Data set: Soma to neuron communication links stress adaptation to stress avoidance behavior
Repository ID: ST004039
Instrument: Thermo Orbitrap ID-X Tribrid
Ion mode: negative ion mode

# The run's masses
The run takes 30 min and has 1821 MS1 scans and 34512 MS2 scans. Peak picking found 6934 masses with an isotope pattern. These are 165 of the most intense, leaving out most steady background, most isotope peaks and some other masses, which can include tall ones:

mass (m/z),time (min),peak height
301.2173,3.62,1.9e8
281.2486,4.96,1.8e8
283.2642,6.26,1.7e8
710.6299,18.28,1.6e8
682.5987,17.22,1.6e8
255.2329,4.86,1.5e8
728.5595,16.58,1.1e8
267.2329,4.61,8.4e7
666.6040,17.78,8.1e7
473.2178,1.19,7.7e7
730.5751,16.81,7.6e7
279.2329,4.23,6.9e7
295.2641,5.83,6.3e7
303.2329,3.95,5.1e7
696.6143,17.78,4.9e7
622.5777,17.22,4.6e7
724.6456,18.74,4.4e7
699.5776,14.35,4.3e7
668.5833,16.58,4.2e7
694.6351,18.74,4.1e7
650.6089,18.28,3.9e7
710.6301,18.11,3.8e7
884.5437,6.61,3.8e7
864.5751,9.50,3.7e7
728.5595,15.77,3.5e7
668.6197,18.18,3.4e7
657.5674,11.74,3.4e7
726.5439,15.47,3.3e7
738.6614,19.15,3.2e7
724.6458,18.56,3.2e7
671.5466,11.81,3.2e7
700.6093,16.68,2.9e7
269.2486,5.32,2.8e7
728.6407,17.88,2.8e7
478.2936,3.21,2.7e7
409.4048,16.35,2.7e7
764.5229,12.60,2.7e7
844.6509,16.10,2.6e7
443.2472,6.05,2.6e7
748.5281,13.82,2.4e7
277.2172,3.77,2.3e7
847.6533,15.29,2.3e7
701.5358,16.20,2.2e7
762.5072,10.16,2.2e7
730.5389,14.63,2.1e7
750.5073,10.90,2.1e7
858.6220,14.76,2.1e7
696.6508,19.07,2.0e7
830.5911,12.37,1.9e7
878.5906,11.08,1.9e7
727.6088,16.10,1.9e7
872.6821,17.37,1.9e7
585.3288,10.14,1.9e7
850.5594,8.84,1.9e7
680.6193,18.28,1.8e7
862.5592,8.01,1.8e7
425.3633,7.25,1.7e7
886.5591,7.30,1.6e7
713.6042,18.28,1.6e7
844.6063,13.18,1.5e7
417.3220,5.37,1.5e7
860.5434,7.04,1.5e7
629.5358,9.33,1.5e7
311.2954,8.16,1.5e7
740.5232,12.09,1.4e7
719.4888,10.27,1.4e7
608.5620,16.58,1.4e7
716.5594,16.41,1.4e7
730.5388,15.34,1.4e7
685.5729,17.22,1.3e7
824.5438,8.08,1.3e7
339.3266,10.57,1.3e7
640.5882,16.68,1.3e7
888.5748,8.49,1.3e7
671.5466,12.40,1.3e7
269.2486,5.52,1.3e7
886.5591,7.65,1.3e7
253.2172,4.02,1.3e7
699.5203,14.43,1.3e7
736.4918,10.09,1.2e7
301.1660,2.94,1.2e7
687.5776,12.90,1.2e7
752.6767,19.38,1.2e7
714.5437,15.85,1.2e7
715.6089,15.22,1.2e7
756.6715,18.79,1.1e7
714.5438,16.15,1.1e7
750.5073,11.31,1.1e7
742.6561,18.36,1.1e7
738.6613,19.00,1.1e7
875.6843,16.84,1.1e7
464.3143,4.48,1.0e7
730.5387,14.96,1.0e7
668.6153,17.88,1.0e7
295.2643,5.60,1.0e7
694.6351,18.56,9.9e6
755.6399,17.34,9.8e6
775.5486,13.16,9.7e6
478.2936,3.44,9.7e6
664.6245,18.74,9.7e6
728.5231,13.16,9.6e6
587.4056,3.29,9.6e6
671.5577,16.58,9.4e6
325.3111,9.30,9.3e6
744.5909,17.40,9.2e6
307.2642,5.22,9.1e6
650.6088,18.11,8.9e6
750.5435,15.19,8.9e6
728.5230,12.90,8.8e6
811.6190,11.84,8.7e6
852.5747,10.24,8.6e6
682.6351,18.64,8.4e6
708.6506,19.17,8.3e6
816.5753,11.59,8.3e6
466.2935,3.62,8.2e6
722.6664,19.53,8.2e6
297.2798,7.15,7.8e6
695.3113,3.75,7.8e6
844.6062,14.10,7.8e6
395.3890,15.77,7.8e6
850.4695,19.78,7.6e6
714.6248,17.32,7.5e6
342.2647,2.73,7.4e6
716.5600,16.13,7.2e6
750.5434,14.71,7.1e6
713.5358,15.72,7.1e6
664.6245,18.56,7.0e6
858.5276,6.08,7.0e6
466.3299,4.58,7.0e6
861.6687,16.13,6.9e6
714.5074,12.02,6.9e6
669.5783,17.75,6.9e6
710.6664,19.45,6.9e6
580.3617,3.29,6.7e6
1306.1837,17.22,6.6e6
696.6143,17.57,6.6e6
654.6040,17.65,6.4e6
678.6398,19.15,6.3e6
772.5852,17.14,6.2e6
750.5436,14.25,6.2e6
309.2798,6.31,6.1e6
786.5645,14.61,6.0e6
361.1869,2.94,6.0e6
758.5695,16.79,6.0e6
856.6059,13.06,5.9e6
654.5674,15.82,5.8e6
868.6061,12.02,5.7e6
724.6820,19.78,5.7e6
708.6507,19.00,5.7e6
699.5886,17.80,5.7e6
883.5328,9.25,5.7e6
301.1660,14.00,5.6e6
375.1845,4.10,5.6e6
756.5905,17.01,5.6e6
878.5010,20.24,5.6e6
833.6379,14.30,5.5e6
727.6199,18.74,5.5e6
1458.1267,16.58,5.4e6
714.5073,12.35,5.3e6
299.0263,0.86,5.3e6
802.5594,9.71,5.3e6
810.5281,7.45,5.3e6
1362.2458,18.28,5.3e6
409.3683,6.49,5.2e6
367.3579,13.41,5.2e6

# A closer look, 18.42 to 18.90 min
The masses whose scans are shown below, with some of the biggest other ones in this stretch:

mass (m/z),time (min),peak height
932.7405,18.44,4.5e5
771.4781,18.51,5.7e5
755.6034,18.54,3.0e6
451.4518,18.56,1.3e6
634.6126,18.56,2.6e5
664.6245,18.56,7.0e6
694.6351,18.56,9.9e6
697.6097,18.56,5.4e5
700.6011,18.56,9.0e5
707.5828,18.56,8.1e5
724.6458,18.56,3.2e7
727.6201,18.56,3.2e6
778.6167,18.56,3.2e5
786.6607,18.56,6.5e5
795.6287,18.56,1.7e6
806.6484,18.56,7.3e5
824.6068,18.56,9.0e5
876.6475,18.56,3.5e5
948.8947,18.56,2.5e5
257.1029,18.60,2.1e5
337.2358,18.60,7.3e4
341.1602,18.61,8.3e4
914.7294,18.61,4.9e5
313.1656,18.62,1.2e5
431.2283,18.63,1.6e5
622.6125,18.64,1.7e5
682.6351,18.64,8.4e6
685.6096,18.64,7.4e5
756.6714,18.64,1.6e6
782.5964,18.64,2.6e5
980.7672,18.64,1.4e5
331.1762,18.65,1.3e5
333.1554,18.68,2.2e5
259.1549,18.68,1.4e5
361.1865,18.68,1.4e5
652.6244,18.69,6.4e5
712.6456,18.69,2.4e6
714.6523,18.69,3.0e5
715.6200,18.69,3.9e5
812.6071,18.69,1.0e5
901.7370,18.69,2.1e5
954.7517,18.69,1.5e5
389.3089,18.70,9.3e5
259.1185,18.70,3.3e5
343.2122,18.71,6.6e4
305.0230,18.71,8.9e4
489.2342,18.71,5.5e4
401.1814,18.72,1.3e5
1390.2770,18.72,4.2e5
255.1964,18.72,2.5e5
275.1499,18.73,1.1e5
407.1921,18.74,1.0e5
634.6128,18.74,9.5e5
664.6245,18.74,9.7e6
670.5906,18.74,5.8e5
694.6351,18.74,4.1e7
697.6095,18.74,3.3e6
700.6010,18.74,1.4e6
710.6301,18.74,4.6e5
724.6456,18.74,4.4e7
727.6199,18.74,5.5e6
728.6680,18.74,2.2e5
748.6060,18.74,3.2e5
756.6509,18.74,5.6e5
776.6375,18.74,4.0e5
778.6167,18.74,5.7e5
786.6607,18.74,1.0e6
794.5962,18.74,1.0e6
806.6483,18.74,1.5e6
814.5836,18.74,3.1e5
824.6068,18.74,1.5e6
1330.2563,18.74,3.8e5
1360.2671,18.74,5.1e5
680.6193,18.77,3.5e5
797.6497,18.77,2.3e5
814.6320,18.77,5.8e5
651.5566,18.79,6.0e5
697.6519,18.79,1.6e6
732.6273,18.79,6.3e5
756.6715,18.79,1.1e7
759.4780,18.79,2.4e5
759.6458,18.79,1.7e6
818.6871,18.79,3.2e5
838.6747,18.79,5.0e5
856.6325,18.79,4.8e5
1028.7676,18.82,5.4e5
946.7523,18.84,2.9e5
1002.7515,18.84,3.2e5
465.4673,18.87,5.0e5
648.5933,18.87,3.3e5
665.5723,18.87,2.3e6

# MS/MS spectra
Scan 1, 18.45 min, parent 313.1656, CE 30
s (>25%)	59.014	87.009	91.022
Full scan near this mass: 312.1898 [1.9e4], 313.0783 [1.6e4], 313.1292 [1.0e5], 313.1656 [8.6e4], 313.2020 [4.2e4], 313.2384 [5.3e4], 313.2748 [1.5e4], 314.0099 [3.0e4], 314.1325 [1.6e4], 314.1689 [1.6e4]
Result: Best ion formula, uncertain: C16H25O6-. This scan alone may not settle the call. Confidence 0.83. The spectrum may be mixed.
Annotated peaks:
59.014 = C2H3O2-
87.009 = C3H3O3-

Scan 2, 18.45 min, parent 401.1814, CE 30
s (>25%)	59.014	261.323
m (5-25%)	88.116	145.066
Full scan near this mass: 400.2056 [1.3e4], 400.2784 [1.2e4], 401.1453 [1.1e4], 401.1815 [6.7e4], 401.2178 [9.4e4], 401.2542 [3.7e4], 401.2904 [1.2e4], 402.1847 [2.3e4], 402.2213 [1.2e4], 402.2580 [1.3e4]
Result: Best ion formula, uncertain: C19H29O9-. Confidence 0.77. The spectrum may be mixed.
Annotated peaks:
59.014 = C2H3O2-
145.066 = C10H9O-

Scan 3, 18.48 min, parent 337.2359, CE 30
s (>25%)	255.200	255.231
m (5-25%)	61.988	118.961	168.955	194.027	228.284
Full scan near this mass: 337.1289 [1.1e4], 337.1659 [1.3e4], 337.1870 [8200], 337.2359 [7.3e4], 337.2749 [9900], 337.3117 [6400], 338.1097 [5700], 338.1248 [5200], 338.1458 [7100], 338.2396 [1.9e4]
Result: Best ion formula, uncertain: C18H34NaO4-. This ion alone may not settle the call. Some main peaks are unassigned, so the spectrum may be mixed.

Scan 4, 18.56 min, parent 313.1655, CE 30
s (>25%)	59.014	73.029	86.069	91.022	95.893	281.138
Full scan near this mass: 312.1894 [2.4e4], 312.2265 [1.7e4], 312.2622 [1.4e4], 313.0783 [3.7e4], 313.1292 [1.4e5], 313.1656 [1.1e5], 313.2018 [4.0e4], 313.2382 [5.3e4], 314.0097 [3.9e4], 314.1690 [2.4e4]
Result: Best ion formula, uncertain: C16H25O6-. This scan alone may not settle the call. The spectrum may be mixed.

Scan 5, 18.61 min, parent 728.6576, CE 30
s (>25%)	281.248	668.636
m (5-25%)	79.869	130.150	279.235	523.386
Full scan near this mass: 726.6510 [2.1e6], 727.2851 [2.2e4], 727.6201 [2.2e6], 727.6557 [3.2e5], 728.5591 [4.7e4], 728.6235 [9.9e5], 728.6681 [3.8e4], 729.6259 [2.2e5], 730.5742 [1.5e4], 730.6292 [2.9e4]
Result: Mass differences fit C2H4O2 to 668.636. Candidate ion formulas, none certain: C47H86NO4- 0.13. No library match. The spectrum may be mixed.

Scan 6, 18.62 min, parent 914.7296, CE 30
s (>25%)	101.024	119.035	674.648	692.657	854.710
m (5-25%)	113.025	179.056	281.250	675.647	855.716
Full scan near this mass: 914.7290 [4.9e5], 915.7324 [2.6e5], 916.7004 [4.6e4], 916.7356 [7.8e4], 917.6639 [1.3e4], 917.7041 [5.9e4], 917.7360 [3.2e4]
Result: Likely formula C50H97NO9 ([M+CH3COO]-, ion C52H100NO11-). Confidence 0.98. Likely class: Sphingolipids.
Annotated peaks:
101.024 = C4H5O3-
113.025 = C5H5O3-
119.035 = C4H7O4-
179.056 = C6H11O6-
692.657 = C44H86NO4-
854.710 = C50H96NO9- (loss of C2H4O2)

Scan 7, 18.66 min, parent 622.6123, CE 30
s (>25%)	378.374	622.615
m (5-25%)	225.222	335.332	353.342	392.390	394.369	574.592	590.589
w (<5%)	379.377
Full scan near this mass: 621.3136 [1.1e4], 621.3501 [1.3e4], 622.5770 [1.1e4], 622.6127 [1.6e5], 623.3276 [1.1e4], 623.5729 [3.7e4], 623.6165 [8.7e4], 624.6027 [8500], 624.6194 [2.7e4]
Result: Level 4: C40H80NO3-.
Annotated peaks:
225.222 = C15H29O-
335.332 = C23H43O-
353.342 = C23H45O2-
378.374 = C25H48NO-
392.390 = C26H50NO-
394.369 = C25H48NO2-
574.592 = C39H76NO- (loss of CH4O2)
590.589 = C39H76NO2- (loss of CH4O)
622.615 = precursor

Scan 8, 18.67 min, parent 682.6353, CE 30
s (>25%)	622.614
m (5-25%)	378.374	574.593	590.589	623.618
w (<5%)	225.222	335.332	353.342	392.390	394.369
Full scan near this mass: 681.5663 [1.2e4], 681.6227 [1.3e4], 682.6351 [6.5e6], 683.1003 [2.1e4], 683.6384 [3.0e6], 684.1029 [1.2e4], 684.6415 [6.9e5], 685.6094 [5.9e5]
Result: Composition C42H84NO5-; not identified further. Confidence 1.00.
Annotated peaks:
335.332 = C23H43O-
378.374 = C25H48NO-
574.593 = C39H76NO-
590.589 = C39H76NO2- (loss of C3H8O3)
622.614 = C40H80NO3- (loss of C2H4O2)

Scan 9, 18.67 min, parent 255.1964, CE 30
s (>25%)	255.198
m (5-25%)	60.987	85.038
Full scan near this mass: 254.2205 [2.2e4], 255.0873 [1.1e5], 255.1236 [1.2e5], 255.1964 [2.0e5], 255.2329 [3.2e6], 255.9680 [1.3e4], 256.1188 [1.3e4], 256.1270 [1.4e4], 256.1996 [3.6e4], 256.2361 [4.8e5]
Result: Best ion formula, uncertain: C15H27O3-. This scan alone may not settle the call. The spectrum may be mixed.

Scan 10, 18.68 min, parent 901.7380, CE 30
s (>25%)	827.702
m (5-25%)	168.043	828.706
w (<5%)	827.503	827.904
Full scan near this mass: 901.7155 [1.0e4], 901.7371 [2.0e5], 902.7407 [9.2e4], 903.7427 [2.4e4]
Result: [M+CH3COO]- of SM 44:1;O2, C49H99N2O6P. Confidence 0.98.
Annotated peaks:
168.043 = C4H11NO4P-
827.702 = C48H96N2O6P- (loss of C3H6O2)

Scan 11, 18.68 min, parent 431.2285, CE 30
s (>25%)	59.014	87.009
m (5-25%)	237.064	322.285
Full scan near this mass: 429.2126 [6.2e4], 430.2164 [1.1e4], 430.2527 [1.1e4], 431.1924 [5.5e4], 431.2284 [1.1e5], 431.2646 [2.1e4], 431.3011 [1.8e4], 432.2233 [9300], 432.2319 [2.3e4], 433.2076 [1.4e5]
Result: Composition C21H35O9-; not identified further. This scan alone may not settle the call. Confidence 0.98.
Annotated peaks:
59.014 = C2H3O2-
87.009 = C3H3O3-

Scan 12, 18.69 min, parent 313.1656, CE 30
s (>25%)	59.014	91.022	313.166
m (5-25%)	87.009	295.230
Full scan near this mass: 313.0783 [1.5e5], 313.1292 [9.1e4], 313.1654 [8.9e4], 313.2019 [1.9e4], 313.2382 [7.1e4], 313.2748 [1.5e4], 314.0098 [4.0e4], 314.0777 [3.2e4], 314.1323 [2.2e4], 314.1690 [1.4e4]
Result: Best ion formula, uncertain: C16H25O6-. This scan alone may not settle the call. The spectrum may be mixed.

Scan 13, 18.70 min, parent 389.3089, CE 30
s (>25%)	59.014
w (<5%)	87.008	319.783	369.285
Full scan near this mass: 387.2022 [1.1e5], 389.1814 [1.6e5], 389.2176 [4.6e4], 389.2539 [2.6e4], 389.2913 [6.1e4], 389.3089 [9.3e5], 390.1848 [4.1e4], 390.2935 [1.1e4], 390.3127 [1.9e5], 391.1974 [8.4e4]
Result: Best ion formula, uncertain: C22H45O3S-. This scan alone may not settle the call. Confidence 0.71.
Annotated peaks:
59.014 = C2H3O2-

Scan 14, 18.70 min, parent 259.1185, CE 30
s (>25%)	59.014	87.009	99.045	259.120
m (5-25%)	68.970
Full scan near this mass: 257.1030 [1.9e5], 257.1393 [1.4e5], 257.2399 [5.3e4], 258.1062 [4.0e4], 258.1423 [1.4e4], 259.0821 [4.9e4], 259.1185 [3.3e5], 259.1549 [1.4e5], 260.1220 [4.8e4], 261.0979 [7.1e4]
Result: Likely formula C12H20O6 ([M-H]-, ion C12H19O6-). Confidence 0.71.
Candidates for C12H20O6 [M-H]-, with the chance of each:
CC1(C)C(O)C1(O)C1OC2(O)C(C)(C)C2(O)C1O, p=9%
8-[(2S,4S)-2,4-dihydroxy-3-oxooxolan-2-yl]octanoic acid, O=C(O)CCCCCCCC1(O)OCC(O)C1=O, p=8%
2,4-dihydroxy-2,4-dimethyl-3,5-dioxodecanoic acid, CCCCCC(=O)C(C)(O)C(=O)C(C)(O)C(=O)O, p=4%
something else, p=79%
Annotated peaks:
59.014 = C2H3O2-
87.009 = C3H3O3-
99.045 = C5H7O2-
259.120 = precursor

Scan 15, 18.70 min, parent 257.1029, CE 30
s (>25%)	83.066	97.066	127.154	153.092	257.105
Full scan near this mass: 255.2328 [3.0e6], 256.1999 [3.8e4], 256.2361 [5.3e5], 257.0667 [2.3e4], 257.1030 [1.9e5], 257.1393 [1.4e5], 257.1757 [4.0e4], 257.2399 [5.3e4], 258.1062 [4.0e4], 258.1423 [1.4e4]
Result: Best ion formula, uncertain: C12H17O6-. Confidence 0.85. The spectrum may be mixed.
Annotated peaks:
97.066 = C6H9O-
153.092 = C9H13O2-
257.105 = precursor

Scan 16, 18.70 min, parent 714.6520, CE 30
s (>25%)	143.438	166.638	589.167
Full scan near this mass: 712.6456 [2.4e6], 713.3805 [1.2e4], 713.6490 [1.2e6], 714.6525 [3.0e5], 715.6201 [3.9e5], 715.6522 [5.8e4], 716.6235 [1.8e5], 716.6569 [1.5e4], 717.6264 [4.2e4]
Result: Best ion formula, uncertain: C43H86NO6-. What was isolated is the M+2 isotope of that ion.

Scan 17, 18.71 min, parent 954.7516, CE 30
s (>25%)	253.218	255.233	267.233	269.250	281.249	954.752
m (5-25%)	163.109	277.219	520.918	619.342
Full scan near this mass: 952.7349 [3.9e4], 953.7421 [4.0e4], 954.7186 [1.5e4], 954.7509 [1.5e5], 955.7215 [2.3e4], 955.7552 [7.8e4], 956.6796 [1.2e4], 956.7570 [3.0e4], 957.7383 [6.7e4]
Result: Best ion formula, uncertain: C55H105NO9P-. Confidence 0.66.
Candidates for C55H106NO9P [M-H]-, with the chance of each:
CCCCCCCCC=CCCCCCCCC(=O)NCCOP(=O)(O)OCC(COC(=O)CCCCCCCCCCCCCCCC)OC(=O)CCCCCCCCCCCCCC, p=16%
CCCCCCCC=CCCCCCCCC(=O)OC(COC(=O)CCCCCCCCCCCCCCCC)COP(=O)(O)OCCNC(=O)CCCCCCCCCCCCCCC (in silico), p=11%
something else, p=73%
Annotated peaks:
255.233 = C16H31O2-
267.233 = C17H31O2-
281.249 = C18H33O2-
954.752 = precursor

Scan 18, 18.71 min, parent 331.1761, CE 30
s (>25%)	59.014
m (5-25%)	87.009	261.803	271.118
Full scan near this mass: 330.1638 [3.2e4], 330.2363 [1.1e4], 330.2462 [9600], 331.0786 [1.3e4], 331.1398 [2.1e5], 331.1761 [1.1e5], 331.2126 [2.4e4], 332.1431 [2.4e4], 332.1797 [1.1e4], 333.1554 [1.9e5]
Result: Composition C16H27O7-; not identified further. Confidence 0.98.
Annotated peaks:
59.014 = C2H3O2-
87.009 = C3H3O3-
271.118 = C13H19O6- (loss of C3H8O)

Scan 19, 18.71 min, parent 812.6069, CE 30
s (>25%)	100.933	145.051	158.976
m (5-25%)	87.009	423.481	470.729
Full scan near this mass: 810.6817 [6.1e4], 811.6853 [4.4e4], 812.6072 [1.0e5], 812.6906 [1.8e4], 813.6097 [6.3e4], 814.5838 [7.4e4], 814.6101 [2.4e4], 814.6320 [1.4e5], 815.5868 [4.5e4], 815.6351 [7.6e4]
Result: Formula: undetermined. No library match.

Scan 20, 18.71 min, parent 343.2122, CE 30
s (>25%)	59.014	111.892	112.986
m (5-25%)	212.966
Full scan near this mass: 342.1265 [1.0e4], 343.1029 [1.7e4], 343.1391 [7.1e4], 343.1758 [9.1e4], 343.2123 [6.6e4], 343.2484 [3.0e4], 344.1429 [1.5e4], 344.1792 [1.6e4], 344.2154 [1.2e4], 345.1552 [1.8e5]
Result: Composition C18H31O6-; not identified further. Confidence 0.96.
Annotated peaks:
59.014 = C2H3O2-

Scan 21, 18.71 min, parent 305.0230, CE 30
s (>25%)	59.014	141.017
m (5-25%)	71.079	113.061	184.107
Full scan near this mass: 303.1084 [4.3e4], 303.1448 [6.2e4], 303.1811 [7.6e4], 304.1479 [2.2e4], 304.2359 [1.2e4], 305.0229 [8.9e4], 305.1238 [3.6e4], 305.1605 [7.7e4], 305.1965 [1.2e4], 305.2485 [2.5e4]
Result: Reads as salt cluster ion (C8H12O8Na3-). Confidence 0.97. The spectrum may be mixed.

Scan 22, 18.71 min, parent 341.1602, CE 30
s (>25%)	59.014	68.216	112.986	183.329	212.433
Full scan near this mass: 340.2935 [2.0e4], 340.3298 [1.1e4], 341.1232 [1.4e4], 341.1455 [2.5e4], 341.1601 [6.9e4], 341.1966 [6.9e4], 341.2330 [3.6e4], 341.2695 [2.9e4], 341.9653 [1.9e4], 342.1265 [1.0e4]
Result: Best ion formula, uncertain: C17H25O7-. This scan alone may not settle the call. Some main peaks are unassigned, so the spectrum may be mixed. The spectrum may be mixed.

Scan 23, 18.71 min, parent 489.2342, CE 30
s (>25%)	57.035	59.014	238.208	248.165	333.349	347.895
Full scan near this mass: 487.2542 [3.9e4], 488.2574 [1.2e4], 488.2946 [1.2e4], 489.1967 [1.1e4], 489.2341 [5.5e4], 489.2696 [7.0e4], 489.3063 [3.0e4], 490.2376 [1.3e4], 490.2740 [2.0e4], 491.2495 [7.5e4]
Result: Best ion formula, uncertain: C23H37O11-. This scan alone may not settle the call. The spectrum may be mixed.

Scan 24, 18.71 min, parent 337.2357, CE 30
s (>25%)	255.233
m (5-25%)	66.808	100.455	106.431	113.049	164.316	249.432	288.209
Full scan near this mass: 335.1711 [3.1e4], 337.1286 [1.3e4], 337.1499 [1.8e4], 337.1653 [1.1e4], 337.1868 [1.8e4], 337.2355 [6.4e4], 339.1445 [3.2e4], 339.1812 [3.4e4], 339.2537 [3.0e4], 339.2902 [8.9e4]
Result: Best ion formula, uncertain: C18H34NaO4-. This ion alone may not settle the call. Some main peaks are unassigned, so the spectrum may be mixed.

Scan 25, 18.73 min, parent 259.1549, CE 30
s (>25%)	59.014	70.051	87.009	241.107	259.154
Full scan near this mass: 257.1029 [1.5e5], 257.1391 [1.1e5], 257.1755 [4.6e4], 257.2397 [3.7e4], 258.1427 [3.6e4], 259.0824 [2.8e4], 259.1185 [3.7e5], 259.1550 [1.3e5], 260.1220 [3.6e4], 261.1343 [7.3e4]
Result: Composition C13H23O5-; not identified further. Confidence 0.98.
Annotated peaks:
59.014 = C2H3O2-
87.009 = C3H3O3-
259.154 = precursor

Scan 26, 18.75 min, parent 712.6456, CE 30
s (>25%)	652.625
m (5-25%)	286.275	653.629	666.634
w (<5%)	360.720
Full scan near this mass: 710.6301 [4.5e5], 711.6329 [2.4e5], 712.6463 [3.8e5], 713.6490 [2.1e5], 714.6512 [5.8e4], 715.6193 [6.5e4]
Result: Likely formula C41H83NO4 ([M+CH3COO]-, ion C43H86NO6-). Confidence 0.97.
Annotated peaks:
286.275 = C17H36NO2-
652.625 = C41H82NO4- (loss of C2H4O2)

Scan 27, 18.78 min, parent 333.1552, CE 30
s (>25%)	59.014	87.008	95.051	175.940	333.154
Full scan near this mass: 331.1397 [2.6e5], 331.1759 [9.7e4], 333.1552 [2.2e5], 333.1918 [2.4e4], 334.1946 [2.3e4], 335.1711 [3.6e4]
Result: Composition C15H25O8-; not identified further. Confidence 0.93.
Annotated peaks:
59.014 = C2H3O2-
87.008 = C3H3O3-
95.051 = C6H7O-
333.154 = precursor

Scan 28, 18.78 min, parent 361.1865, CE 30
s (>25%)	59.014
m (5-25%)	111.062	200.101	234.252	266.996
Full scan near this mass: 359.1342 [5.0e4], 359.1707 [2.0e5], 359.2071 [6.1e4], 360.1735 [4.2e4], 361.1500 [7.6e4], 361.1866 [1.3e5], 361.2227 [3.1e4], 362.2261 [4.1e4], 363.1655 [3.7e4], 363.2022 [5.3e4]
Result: Composition C17H29O8-; not identified further. Confidence 0.92.
Annotated peaks:
59.014 = C2H3O2-

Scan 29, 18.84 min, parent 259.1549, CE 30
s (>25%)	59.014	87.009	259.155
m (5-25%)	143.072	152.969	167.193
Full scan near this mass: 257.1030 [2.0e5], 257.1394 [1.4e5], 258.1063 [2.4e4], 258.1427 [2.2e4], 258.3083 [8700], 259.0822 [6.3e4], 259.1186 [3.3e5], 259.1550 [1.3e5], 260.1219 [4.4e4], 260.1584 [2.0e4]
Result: Composition C13H23O5-; not identified further. Confidence 0.98.
Annotated peaks:
59.014 = C2H3O2-
87.009 = C3H3O3-
143.072 = C7H11O3-
259.155 = precursor

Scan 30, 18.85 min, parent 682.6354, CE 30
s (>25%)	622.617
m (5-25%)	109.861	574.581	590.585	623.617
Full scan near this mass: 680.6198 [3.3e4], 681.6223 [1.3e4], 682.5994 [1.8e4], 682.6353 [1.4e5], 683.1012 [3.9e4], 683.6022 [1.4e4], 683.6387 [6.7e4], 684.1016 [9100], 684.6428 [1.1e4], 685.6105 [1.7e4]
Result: Composition C42H84NO5-; not identified further.

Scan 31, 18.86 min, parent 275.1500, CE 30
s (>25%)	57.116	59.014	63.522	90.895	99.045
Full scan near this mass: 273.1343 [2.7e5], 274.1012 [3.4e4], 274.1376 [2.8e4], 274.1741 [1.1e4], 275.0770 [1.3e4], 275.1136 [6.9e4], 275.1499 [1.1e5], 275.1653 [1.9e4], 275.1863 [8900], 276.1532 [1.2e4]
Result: Composition C13H23O6-; not identified further. Confidence 0.90.
Annotated peaks:
59.014 = C2H3O2-
99.045 = C5H7O2-

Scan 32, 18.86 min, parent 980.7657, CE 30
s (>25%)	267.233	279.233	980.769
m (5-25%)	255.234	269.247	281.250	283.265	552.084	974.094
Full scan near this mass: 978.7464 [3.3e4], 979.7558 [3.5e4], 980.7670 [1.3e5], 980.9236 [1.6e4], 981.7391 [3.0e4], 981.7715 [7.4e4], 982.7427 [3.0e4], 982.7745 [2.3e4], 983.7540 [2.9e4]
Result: Best ion formula, uncertain: C57H107NO9P-. Confidence 0.76.
Annotated peaks:
267.233 = C17H31O2-
279.233 = C18H31O2-
283.265 = C18H35O2-
980.769 = precursor

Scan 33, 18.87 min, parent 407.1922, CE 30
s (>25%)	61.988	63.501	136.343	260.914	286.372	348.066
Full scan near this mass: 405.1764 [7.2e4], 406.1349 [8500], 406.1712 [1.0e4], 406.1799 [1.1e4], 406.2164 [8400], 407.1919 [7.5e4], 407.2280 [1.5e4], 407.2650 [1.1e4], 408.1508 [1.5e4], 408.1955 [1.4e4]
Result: Best ion formula, uncertain: C18H31O10-. This scan alone may not settle the call. Some main peaks are unassigned, so the spectrum may be mixed.

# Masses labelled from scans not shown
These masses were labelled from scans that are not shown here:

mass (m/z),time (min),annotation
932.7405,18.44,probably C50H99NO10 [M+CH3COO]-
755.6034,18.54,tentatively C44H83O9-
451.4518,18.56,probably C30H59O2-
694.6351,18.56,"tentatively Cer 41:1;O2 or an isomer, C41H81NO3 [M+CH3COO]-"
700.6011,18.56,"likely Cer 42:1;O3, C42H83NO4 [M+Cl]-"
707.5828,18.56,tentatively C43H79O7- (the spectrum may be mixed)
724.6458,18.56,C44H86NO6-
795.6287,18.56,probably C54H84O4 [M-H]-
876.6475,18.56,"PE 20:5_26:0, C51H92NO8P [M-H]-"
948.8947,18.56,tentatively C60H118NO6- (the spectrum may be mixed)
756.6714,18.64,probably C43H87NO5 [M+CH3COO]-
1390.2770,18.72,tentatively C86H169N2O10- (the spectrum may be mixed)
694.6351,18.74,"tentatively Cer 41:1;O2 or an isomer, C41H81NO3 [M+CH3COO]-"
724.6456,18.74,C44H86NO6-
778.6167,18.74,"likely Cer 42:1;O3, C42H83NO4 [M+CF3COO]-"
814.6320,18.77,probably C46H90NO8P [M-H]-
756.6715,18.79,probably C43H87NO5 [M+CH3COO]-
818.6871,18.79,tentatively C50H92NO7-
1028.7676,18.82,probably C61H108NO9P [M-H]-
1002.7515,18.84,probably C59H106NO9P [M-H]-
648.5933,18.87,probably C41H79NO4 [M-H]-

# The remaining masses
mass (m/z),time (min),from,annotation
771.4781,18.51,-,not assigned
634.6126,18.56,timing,probably [M-H]- of the molecule that gives 694.6351 (tentatively Cer 41:1;O2 or an isomer)
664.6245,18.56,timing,probably [M-H]- of the molecule that gives 700.6011 (likely Cer 42:1;O3)
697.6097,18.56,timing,probably [M+NO3]- of the molecule that gives 694.6351 (tentatively Cer 41:1;O2 or an isomer)
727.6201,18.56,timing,probably [M+NO3]- of the molecule that gives 700.6011 (likely Cer 42:1;O3)
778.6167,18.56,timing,probably [M+CF3COO]- of the molecule that gives 700.6011 (likely Cer 42:1;O3)
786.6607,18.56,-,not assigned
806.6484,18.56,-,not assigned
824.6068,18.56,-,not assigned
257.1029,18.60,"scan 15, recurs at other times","tentatively C12H17O6- (the spectrum may be mixed) (perhaps background, or a peak's tail)"
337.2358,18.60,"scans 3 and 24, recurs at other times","tentatively C18H34NaO4- (the spectrum may be mixed) (perhaps background, or a peak's tail)"
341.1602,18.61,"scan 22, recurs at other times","tentatively C17H25O7- (the spectrum may be mixed) (perhaps background, or a peak's tail)"
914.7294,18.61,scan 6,probably C50H97NO9 [M+CH3COO]-
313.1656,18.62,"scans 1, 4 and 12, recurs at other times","tentatively C16H25O6- (the spectrum may be mixed) (perhaps background, or a peak's tail)"
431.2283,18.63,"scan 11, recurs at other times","probably C21H35O9- (perhaps background, or a peak's tail)"
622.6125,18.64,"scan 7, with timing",probably [M-H]- of the molecule that gives 682.6351 (C40H81NO3)
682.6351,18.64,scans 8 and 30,"C42H84NO5-, which with 622.6125 and 685.6096 fits [M+CH3COO]- of C40H81NO3"
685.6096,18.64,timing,probably [M+NO3]- of the molecule that gives 682.6351 (C40H81NO3)
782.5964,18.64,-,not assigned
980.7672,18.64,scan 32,tentatively C57H107NO9P-
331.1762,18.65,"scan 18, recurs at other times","C16H27O7- (perhaps background, or a peak's tail)"
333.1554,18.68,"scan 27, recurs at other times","C15H25O8- (perhaps background, or a peak's tail)"
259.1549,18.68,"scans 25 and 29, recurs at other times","C13H23O5- (perhaps background, or a peak's tail)"
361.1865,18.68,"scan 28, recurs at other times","C17H29O8- (perhaps background, or a peak's tail)"
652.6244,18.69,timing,probably [M-H]- of the molecule that gives 712.6456 (C41H83NO4)
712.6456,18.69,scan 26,probably C41H83NO4 [M+CH3COO]-
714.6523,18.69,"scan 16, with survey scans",probably an isotope peak of 712.6456
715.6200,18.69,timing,probably [M+NO3]- of the molecule that gives 712.6456 (C41H83NO4)
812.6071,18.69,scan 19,not assigned
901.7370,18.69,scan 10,"SM 44:1;O2, C49H99N2O6P [M+CH3COO]-"
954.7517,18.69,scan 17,tentatively C55H105NO9P-
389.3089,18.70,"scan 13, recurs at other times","tentatively C22H45O3S- (perhaps background, or a peak's tail)"
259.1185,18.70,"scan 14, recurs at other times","probably C12H20O6 [M-H]- (perhaps background, or a peak's tail)"
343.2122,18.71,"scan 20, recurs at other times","C18H31O6- (perhaps background, or a peak's tail)"
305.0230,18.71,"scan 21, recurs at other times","probably a salt cluster ion (perhaps background, or a peak's tail)"
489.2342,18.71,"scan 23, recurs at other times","tentatively C23H37O11- (the spectrum may be mixed) (perhaps background, or a peak's tail)"
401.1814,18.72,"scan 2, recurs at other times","tentatively C19H29O9- (the spectrum may be mixed) (perhaps background, or a peak's tail)"
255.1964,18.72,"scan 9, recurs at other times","tentatively C15H27O3- (the spectrum may be mixed) (perhaps background, or a peak's tail)"
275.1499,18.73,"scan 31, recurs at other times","C13H23O6- (perhaps background, or a peak's tail)"
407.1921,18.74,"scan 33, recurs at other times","tentatively C18H31O10- (the spectrum may be mixed) (perhaps background, or a peak's tail)"
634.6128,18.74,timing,probably [M-H]- of the molecule that gives 694.6351 (tentatively Cer 41:1;O2 or an isomer)
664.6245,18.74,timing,probably [M-H]- of the molecule that gives 778.6167 (likely Cer 42:1;O3)
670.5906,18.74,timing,probably [M+Cl]- of the molecule that gives 694.6351 (tentatively Cer 41:1;O2 or an isomer)
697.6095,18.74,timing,probably [M+NO3]- of the molecule that gives 694.6351 (tentatively Cer 41:1;O2 or an isomer)
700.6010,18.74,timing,probably [M+Cl]- of the molecule that gives 778.6167 (likely Cer 42:1;O3)
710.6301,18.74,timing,probably [M+HCOO]- of the molecule that gives 778.6167 (likely Cer 42:1;O3)
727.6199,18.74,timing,probably [M+NO3]- of the molecule that gives 778.6167 (likely Cer 42:1;O3)
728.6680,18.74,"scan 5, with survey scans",probably an isotope peak of 724.6456
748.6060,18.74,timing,probably [M+CF3COO]- of the molecule that gives 694.6351 (tentatively Cer 41:1;O2 or an isomer)
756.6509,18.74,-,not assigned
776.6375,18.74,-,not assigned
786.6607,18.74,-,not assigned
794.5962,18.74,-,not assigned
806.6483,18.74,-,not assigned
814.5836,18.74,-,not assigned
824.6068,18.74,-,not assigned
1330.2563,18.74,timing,probably [2M-H]- of the molecule that gives 778.6167 (likely Cer 42:1;O3)
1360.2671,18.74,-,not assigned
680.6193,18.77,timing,probably [M+HCOO]- of the molecule that gives 694.6351 (tentatively Cer 41:1;O2 or an isomer)
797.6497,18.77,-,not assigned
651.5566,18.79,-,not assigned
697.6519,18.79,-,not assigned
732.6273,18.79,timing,probably [M+Cl]- of the molecule that gives 756.6715 (C43H87NO5)
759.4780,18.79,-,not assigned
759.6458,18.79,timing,probably [M+NO3]- of the molecule that gives 756.6715 (C43H87NO5)
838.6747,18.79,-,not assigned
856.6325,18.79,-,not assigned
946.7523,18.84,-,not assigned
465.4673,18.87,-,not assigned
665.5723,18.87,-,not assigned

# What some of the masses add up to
- At 18.56 min, 4 masses probably come from one molecule, likely Cer 42:1;O3 (C42H83NO4): 700.6011 [M+Cl]-, 664.6245 [M-H]-, 727.6201 [M+NO3]- and 778.6167 [M+CF3COO]-.
- At 18.56 min, 3 masses probably come from one molecule, tentatively Cer 41:1;O2 or an isomer (C41H81NO3): 694.6351 [M+CH3COO]-, 634.6126 [M-H]- and 697.6097 [M+NO3]-.
- At 18.64 min, 3 masses probably come from one molecule, C40H81NO3: 682.6351 [M+CH3COO]-, 622.6125 [M-H]- and 685.6096 [M+NO3]-.
- At 18.69 min, 3 masses probably come from one molecule, C41H83NO4: 712.6456 [M+CH3COO]-, 652.6244 [M-H]- and 715.6200 [M+NO3]-.
- At 18.74 min, 6 masses probably come from one molecule, likely Cer 42:1;O3 (C42H83NO4): 778.6167 [M+CF3COO]-, 664.6245 [M-H]-, 710.6301 [M+HCOO]-, 700.6010 [M+Cl]-, 727.6199 [M+NO3]- and 1330.2563 [2M-H]-.
- At 18.74 min, 6 masses probably come from one molecule, tentatively Cer 41:1;O2 or an isomer (C41H81NO3): 694.6351 [M+CH3COO]-, 634.6128 [M-H]-, 680.6193 [M+HCOO]-, 670.5906 [M+Cl]-, 697.6095 [M+NO3]- and 748.6060 [M+CF3COO]-.
- At 18.79 min, 3 masses probably come from one molecule, C43H87NO5: 756.6715 [M+CH3COO]-, 732.6273 [M+Cl]- and 759.6458 [M+NO3]-.